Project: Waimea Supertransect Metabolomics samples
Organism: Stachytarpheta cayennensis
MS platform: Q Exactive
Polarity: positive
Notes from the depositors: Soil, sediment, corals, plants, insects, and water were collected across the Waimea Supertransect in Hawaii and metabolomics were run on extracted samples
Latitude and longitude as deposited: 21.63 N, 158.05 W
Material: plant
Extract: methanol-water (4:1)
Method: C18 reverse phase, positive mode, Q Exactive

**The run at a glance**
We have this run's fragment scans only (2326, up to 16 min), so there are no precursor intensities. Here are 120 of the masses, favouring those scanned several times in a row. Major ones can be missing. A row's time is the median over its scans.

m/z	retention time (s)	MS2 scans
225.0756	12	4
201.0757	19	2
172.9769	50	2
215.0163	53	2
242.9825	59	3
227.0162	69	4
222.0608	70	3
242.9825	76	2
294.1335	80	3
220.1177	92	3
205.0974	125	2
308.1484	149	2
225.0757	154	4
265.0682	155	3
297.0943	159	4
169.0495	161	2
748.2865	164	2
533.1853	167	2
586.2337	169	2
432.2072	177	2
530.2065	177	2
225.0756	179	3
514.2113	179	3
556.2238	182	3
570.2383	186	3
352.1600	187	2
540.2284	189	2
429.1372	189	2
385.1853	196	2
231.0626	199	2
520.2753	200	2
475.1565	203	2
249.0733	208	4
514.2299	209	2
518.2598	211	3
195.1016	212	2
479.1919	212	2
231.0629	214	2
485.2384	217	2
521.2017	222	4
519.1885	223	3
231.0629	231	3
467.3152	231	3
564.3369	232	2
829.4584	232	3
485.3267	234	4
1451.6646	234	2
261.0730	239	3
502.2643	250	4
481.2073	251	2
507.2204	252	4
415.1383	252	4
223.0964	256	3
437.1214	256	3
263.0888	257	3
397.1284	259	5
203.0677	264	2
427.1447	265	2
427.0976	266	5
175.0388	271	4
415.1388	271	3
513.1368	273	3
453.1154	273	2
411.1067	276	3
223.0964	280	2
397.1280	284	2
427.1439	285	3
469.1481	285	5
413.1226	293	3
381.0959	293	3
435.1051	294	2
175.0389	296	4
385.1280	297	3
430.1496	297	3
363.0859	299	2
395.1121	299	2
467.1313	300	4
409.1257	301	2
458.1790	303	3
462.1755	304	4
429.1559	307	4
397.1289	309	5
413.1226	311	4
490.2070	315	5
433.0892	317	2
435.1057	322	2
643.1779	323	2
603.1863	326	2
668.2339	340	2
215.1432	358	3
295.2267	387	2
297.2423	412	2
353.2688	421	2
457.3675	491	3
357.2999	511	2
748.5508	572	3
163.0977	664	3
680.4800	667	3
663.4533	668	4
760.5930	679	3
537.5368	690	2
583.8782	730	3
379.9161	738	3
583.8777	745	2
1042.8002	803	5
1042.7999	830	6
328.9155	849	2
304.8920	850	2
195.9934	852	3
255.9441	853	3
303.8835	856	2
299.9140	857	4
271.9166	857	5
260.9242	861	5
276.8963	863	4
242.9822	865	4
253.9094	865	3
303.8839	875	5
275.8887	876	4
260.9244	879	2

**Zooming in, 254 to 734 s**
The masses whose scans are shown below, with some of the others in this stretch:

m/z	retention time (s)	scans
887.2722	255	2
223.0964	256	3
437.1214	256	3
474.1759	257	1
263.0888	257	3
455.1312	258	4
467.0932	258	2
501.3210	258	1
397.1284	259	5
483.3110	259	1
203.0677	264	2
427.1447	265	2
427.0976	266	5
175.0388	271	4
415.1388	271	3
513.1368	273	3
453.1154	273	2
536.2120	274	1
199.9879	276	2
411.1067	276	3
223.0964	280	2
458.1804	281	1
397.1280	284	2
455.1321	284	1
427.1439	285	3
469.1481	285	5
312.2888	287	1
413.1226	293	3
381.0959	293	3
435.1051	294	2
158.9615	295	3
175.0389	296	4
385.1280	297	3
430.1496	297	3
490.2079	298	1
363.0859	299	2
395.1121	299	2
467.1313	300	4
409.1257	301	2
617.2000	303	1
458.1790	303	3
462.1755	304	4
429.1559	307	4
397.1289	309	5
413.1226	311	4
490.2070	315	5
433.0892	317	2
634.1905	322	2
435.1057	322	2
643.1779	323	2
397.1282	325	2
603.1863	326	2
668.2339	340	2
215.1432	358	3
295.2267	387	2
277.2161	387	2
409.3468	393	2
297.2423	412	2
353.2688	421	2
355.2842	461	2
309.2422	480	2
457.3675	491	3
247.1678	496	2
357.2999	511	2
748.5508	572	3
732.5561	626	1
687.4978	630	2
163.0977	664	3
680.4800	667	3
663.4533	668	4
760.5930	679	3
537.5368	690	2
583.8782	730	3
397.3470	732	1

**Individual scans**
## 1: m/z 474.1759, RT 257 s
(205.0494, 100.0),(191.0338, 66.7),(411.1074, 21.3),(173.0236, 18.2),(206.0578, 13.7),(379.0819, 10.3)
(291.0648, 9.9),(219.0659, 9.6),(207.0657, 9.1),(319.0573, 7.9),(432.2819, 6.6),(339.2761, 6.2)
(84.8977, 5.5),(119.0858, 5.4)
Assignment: Ion formula probably C24H28NO9+.
Fragment ions:
411.1074 C22H19O8+
379.0819 C21H15O7+
219.0659 C12H11O4+
207.0657 C11H11O4+
206.0578 C11H10O4+•
205.0494 C11H9O4+
191.0338 C10H7O4+
119.0858 C9H11+

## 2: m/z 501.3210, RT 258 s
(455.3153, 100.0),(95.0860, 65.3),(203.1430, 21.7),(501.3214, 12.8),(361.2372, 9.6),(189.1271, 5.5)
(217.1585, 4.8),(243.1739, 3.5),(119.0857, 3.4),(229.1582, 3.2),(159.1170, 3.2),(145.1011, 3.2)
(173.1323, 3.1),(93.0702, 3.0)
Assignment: Composition C30H45O6+; not identified further.
Fragment ions:
501.3214 precursor
455.3153 C29H43O4+
361.2372 C22H33O4+
217.1585 C15H21O+
203.1430 C14H19O+
189.1271 C13H17O+
95.0860 C7H11+

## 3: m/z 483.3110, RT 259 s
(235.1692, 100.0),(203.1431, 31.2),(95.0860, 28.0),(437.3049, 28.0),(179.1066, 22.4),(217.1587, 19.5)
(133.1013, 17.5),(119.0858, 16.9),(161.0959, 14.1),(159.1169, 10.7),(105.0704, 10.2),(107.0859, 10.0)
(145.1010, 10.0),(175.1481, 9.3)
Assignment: Ion formula probably C30H43O5+.
Fragment ions:
437.3049 C29H41O3+
235.1692 C15H23O2+
217.1587 C15H21O+
203.1431 C14H19O+
179.1066 C11H15O2+
175.1481 C13H19+
161.0959 C11H13O+
159.1169 C12H15+
145.1010 C11H13+
133.1013 C10H13+
119.0858 C9H11+
107.0859 C8H11+
105.0704 C8H9+
95.0860 C7H11+

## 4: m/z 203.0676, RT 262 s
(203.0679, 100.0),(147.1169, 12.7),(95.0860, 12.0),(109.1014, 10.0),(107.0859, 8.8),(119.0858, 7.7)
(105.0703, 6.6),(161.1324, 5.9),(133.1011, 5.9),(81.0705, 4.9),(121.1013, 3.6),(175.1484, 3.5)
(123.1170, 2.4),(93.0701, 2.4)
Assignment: Composition C10H12NaO3+; not identified further.

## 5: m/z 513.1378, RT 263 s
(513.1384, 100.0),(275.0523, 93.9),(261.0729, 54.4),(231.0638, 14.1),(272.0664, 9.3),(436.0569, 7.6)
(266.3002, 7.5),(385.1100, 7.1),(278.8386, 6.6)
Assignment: Likely formula C24H26O11 ([M+Na]+, ion C24H26NaO11+).
Fragment ions:
513.1384 precursor
275.0523 C12H12NaO6+
261.0729 C12H14NaO5+
231.0638 C11H12NaO4+

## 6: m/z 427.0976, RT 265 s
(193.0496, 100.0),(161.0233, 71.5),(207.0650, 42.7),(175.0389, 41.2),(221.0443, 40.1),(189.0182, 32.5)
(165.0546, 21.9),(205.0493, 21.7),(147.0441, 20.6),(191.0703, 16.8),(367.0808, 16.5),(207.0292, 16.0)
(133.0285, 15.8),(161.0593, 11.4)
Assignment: Candidate ion formulas, none certain: C17H19N2O11+ 0.68; C26H16FO5+ 0.16. Top candidate: [M+H]+ of C17H18N2O11. Under C17H19N2O11+: fragment formulas: 221.0443 C11H9O5+, 207.0650 C11H11O4+, 207.0292 C10H7O5+, 205.0493 C11H9O4+, 193.0496 C10H9O4+, 191.0703 C11H11O3+, 175.0389 C10H7O3+, 165.0546 C9H9O3+, 161.0593 C10H9O2+, 161.0233 C9H5O3+, 147.0441 C9H7O2+, 133.0285 C8H5O2+.

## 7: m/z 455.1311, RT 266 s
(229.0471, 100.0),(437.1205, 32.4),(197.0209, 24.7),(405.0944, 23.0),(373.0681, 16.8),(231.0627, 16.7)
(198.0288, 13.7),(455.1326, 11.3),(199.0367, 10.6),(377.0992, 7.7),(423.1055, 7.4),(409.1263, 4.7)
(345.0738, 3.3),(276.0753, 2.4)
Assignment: Ion formula probably C22H24NaO9+.
Fragment ions:
455.1326 precursor
437.1205 C22H22NaO8+
423.1055 C21H20NaO8+
409.1263 C21H22NaO7+
377.0992 C20H18NaO6+
231.0627 C11H12NaO4+
229.0471 C11H10NaO4+
199.0367 C10H8NaO3+
198.0288 C10H7NaO3+•
197.0209 C10H6NaO3+

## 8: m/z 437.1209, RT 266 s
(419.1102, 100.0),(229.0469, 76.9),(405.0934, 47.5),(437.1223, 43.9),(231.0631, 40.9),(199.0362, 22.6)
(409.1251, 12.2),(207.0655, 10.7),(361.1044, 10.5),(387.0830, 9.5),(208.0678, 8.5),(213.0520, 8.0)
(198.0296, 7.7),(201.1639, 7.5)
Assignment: Likely formula C22H22O8 ([M+Na]+, ion C22H22NaO8+).
Fragment ions:
437.1223 precursor
419.1102 C22H20NaO7+
361.1044 C20H18NaO5+
231.0631 C11H12NaO4+
229.0469 C11H10NaO4+
213.0520 C11H10NaO3+
207.0655 C11H11O4+
199.0362 C10H8NaO3+

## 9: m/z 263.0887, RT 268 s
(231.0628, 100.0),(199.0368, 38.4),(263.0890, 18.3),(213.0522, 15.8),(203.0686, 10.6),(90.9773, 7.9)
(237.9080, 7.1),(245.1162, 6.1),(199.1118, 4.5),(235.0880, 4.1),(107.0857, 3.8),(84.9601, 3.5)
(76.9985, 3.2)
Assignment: Ion formula probably C12H16NaO5+. This ion alone may not settle the call.
Fragment ions:
263.0890 precursor
231.0628 C11H12NaO4+
203.0686 C10H12NaO3+

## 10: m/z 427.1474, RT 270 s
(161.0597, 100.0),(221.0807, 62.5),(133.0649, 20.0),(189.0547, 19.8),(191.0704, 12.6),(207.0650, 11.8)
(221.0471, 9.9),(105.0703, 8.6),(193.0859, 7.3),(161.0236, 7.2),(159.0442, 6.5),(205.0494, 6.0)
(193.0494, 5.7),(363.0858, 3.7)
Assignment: Probably not a sample metabolite as such: calcium adduct ion, CaC15H31O11+.

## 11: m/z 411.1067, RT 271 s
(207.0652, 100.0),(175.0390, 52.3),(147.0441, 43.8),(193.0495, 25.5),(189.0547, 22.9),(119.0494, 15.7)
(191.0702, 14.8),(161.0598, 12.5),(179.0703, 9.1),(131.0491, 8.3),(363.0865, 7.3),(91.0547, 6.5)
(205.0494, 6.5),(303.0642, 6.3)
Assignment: Probably not a sample metabolite as such: calcium adduct ion, CaC16H23N2O8+.

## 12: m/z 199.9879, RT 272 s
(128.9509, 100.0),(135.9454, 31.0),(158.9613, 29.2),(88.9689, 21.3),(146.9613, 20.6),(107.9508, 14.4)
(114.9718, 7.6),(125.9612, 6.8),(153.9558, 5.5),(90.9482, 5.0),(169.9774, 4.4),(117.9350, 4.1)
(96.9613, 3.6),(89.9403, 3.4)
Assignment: Likely inorganic or metal-containing ion.

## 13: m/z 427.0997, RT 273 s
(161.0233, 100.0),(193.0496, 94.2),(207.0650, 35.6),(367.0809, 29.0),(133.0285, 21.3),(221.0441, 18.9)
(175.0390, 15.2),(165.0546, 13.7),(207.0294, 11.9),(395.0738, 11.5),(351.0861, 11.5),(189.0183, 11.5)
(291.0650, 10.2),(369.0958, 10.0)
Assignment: Precursor loses CH4O to 395.0738. Candidate ion formulas, none certain: C20H20NaO9+ 0.55. Top candidate: [M+Na]+ of C20H20O9. Under C20H20NaO9+: fragments: 395.0738 C19H16NaO8+, 369.0958 C18H18NaO7+, 367.0809 C20H15O7+, 351.0861 C20H15O6+, 291.0650 C18H11O4+, 221.0441 C11H9O5+, 207.0650 C11H11O4+, 207.0294 C10H7O5+, 193.0496 C10H9O4+, 175.0390 C10H7O3+, 165.0546 C9H9O3+, 161.0233 C9H5O3+, 133.0285 C8H5O2+.

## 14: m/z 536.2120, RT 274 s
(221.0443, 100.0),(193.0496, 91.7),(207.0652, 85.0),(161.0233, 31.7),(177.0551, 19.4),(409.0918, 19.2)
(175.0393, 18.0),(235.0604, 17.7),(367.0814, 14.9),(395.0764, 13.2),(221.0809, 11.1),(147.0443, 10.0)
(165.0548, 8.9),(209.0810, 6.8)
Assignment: Likely formula C26H30O11 ([M+NH4]+, ion C26H34NO11+).
Fragment ions:
235.0604 C12H11O5+
221.0809 C12H13O4+
221.0443 C11H9O5+
209.0810 C11H13O4+
207.0652 C11H11O4+
193.0496 C10H9O4+
177.0551 C10H9O3+
175.0393 C10H7O3+
165.0548 C9H9O3+
161.0233 C9H5O3+
147.0443 C9H7O2+

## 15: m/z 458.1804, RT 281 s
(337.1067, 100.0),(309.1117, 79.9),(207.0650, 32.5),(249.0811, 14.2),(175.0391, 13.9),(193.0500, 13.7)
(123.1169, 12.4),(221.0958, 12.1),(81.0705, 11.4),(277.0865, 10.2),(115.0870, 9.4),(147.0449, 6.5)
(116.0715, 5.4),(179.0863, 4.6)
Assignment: Small ions: 123.1169 C9H15+, 115.0870 C5H11N2O+, 81.0705 C6H9+.

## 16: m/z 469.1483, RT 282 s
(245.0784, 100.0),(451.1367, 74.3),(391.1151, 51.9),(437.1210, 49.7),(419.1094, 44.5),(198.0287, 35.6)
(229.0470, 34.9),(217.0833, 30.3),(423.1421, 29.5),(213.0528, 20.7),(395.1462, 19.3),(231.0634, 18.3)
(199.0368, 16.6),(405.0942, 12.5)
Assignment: Ion formula probably C23H26NaO9+. This ion alone may not settle the call.
Fragment ions:
451.1367 C23H24NaO8+
437.1210 C22H22NaO8+
423.1421 C22H24NaO7+
395.1462 C21H24NaO6+
391.1151 C21H20NaO6+
245.0784 C12H14NaO4+
231.0634 C11H12NaO4+
229.0470 C11H10NaO4+
217.0833 C11H14NaO3+
213.0528 C11H10NaO3+
199.0368 C10H8NaO3+
198.0287 C10H7NaO3+•

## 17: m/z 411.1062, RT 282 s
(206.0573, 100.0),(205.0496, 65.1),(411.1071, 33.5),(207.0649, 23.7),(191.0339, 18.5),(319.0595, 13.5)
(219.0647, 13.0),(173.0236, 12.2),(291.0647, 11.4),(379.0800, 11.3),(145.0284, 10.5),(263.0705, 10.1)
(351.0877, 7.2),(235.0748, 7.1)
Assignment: Ion formula probably C22H19O8+.
Fragment ions:
411.1071 precursor
351.0877 C20H15O6+
263.0705 C17H11O3+
235.0748 C16H11O2+
219.0647 C12H11O4+
207.0649 C11H11O4+
206.0573 C11H10O4+•
205.0496 C11H9O4+
191.0339 C10H7O4+
145.0284 C9H5O2+

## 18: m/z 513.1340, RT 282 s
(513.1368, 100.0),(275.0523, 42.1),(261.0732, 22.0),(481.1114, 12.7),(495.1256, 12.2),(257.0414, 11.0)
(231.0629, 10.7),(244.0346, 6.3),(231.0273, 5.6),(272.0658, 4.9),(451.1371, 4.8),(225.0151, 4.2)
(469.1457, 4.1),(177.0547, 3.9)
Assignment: Precursor loses H2O to 495.1256.

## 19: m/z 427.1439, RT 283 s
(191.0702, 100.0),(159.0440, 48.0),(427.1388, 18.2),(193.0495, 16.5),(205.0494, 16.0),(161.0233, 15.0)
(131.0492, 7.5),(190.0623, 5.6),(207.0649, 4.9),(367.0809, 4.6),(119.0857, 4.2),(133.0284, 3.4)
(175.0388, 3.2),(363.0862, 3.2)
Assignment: Candidate ion formulas, none certain: C16H27O13+ 0.83; C21H23N4O4S+ 0.16. Under C16H27O13+: peaks explained: 207.0649 C11H11O4+, 205.0494 C11H9O4+, 193.0495 C10H9O4+, 191.0702 C11H11O3+, 161.0233 C9H5O3+, 159.0440 C10H7O2+, 131.0492 C9H7O+, 119.0857 C9H11+.

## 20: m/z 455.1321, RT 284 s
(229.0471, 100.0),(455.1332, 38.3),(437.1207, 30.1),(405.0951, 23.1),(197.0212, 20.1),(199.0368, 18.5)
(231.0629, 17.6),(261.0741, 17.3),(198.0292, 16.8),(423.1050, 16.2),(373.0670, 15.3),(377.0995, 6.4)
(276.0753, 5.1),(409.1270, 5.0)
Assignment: Ion formula probably C22H24NaO9+.
Fragment ions:
455.1332 precursor
437.1207 C22H22NaO8+
423.1050 C21H20NaO8+
409.1270 C21H22NaO7+
377.0995 C20H18NaO6+
261.0741 C12H14NaO5+
231.0629 C11H12NaO4+
229.0471 C11H10NaO4+
199.0368 C10H8NaO3+
198.0292 C10H7NaO3+•
197.0212 C10H6NaO3+

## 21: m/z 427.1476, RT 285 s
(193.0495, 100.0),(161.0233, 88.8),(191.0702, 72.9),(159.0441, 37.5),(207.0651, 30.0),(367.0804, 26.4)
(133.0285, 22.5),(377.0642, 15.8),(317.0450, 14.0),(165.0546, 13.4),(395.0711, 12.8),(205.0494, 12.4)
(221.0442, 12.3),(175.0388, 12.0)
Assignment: Probably not a sample metabolite as such: calcium adduct ion, CaC15H31O11+.

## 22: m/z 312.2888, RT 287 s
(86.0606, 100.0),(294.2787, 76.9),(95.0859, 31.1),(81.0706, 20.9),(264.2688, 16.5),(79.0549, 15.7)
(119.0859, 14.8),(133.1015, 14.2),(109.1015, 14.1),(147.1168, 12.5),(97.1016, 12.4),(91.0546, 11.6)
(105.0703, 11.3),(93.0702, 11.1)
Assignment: A weak lead: SPB 19:2;O2, C19H37NO2, [M+H]+.
Fragment ions:
294.2787 C19H36NO+
264.2688 C18H34N+
147.1168 C11H15+
133.1015 C10H13+
119.0859 C9H11+
109.1015 C8H13+
105.0703 C8H9+
97.1016 C7H13+
95.0859 C7H11+
93.0702 C7H9+
91.0546 C7H7+
86.0606 C4H8NO+
81.0706 C6H9+
79.0549 C6H7+

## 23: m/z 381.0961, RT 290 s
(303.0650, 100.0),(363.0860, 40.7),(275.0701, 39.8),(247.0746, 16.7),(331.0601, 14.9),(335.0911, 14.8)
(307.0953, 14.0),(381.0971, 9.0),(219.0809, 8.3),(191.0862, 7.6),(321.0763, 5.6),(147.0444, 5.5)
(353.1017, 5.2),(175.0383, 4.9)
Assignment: Ion formula probably C21H17O7+.
Fragment ions:
381.0971 precursor
363.0860 C21H15O6+
353.1017 C20H17O6+
335.0911 C20H15O5+
331.0601 C20H11O5+
321.0763 C19H13O5+
303.0650 C19H11O4+
275.0701 C18H11O3+
219.0809 C16H11O+
191.0862 C15H11+
147.0444 C9H7O2+

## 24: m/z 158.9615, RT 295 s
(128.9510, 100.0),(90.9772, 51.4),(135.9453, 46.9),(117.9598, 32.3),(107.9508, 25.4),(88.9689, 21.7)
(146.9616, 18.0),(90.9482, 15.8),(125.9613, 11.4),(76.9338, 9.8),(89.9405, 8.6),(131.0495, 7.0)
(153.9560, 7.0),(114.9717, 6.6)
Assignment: Likely salt cluster ion.

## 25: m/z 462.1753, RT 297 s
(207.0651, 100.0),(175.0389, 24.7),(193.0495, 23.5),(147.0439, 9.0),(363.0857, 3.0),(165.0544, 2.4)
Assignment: Likely formula C23H24O9 ([M+NH4]+, ion C23H28NO9+).
Fragment ions:
207.0651 C11H11O4+
193.0495 C10H9O4+
175.0389 C10H7O3+
147.0439 C9H7O2+

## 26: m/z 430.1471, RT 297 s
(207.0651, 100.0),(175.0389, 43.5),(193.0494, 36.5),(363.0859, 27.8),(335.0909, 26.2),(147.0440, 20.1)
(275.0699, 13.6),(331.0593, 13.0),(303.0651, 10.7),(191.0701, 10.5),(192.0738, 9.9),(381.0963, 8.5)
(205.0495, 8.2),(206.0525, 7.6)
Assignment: Candidate ion formulas, none certain: C20H25NNaO8+ 0.32.

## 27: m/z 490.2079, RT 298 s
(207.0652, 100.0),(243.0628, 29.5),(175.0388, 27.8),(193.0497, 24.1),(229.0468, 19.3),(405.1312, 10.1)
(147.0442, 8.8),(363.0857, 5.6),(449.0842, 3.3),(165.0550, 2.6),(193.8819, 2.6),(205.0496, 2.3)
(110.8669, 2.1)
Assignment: Ion formula probably C25H32NO9+.
Fragment ions:
207.0652 C11H11O4+
193.0497 C10H9O4+
175.0388 C10H7O3+
147.0442 C9H7O2+

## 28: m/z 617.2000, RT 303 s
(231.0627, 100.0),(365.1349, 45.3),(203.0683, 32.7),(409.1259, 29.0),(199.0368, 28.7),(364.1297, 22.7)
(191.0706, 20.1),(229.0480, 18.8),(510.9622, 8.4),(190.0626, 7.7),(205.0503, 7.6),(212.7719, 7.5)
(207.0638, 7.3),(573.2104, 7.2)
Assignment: Likely formula C32H34O11 ([M+Na]+, ion C32H34NaO11+).
Fragment ions:
573.2104 C31H34NaO9+
409.1259 C21H22NaO7+
364.1297 C20H21NaO5+•
231.0627 C11H12NaO4+
229.0480 C11H10NaO4+
207.0638 C9H12NaO4+
205.0503 C11H9O4+
203.0683 C10H12NaO3+
199.0368 C10H8NaO3+
191.0706 C11H11O3+

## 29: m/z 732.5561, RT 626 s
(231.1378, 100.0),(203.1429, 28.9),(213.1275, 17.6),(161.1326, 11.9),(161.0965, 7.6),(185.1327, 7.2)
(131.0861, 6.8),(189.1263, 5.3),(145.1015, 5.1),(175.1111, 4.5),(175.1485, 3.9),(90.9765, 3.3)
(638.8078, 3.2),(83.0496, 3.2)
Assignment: Candidate ion formulas, none certain: C47H74NO5+ 0.58. Under C47H74NO5+: fragments: 231.1378 C15H19O2+, 213.1275 C15H17O+, 203.1429 C14H19O+, 185.1327 C14H17+, 175.1111 C12H15O+, 161.1326 C12H17+, 161.0965 C11H13O+, 145.1015 C11H13+, 131.0861 C10H11+.

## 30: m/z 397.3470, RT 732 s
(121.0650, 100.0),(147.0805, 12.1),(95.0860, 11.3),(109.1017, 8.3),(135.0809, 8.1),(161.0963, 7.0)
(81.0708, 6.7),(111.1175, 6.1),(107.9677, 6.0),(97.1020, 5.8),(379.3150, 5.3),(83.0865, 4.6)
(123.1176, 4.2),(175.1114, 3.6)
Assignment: Likely formula C28H44O ([M+H]+, ion C28H45O+).
Possible structures for C28H44O [M+H]+ (probability):
CC(C)C(C)CCC(C)C1CCC2C3CCC4=CC(=O)C=CC4(C)C3CCC12C (in silico): 10%
CCC(CCC(C)C1CCC2C1CCC1C2CCC2=CC(=O)C=CC21C)C(C)C: 6%
other: 84%
Fragment ions:
161.0963 C11H13O+
147.0805 C10H11O+
135.0809 C9H11O+
123.1176 C9H15+
121.0650 C8H9O+
111.1175 C8H15+
109.1017 C8H13+
97.1020 C7H13+
95.0860 C7H11+
83.0865 C6H11+
81.0708 C6H9+

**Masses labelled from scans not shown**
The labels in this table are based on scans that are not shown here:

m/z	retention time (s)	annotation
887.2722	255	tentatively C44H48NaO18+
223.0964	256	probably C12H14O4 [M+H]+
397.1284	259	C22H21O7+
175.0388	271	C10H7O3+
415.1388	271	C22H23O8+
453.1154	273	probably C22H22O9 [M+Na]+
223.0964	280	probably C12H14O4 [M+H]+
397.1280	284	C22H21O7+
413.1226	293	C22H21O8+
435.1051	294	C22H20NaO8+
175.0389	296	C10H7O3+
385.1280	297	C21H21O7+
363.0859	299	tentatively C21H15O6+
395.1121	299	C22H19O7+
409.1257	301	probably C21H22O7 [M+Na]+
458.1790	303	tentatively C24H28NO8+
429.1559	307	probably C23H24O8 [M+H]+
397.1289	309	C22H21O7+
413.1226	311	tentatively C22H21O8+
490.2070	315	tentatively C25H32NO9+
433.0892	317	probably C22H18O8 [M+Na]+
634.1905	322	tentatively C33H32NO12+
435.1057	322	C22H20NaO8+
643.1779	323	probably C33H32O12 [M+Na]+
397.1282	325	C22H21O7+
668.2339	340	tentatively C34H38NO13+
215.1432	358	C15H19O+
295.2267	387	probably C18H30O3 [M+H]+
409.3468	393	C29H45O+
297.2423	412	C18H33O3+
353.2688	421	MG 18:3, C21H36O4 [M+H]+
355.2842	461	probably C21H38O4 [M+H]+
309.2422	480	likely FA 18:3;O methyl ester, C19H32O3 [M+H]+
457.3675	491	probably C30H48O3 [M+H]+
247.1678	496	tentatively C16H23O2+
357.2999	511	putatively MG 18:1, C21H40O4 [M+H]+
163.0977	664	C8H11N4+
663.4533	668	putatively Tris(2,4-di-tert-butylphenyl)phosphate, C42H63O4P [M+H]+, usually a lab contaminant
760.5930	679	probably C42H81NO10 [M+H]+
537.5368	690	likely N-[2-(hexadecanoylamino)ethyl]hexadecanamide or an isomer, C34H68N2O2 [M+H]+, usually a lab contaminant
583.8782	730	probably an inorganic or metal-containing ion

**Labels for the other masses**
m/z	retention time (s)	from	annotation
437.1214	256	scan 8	probably C22H22O8 [M+Na]+
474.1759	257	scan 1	tentatively C24H28NO9+
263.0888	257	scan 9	tentatively C12H16NaO5+
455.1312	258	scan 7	tentatively C22H24NaO9+
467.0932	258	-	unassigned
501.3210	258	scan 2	C30H45O6+
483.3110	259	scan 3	tentatively C30H43O5+
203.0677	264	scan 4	probably C10H12NaO3+
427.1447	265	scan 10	probably a calcium adduct ion
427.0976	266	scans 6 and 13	unassigned
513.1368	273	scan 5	probably C24H26O11 [M+Na]+
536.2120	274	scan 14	probably C26H30O11 [M+NH4]+
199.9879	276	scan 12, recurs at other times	probably an inorganic or metal-containing ion (perhaps background, or a peak's tail)
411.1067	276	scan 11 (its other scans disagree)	probably a calcium adduct ion
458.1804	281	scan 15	unassigned
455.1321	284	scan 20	tentatively C22H24NaO9+
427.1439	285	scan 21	probably a calcium adduct ion
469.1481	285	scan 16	tentatively C23H26NaO9+
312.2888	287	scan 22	tentatively SPB 19:2;O2, C19H37NO2 [M+H]+
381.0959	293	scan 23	tentatively C21H17O7+
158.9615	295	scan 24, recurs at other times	probably a salt cluster ion (perhaps background, or a peak's tail)
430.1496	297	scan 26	unassigned
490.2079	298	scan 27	tentatively C25H32NO9+
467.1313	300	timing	probably [M+Na]+ of the molecule that gives 462.1755 (C23H24O9)
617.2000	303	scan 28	probably C32H34O11 [M+Na]+
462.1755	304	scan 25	probably C23H24O9 [M+NH4]+
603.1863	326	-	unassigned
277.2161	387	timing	probably [M+H-H2O]+ of the molecule that gives 295.2267 (C18H30O3)
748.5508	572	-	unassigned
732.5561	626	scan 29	unassigned
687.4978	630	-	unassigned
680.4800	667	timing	probably [M+NH4]+ of the molecule that gives 663.4533 (putatively Tris(2,4-di-tert-butylphenyl)phosphate), usually a lab contaminant
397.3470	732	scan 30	probably C28H44O [M+H]+

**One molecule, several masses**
- At 304 s, 2 masses probably come from one molecule, C23H24O9: 462.1755 [M+NH4]+ and 467.1313 [M+Na]+.
- At 387 s, 2 masses probably come from one molecule, C18H30O3: 295.2267 [M+H]+ and 277.2161 [M+H-H2O]+.
- At 668 s, 2 masses probably come from one molecule, putatively Tris(2,4-di-tert-butylphenyl)phosphate (C42H63O4P), usually a lab contaminant: 663.4533 [M+H]+ and 680.4800 [M+NH4]+.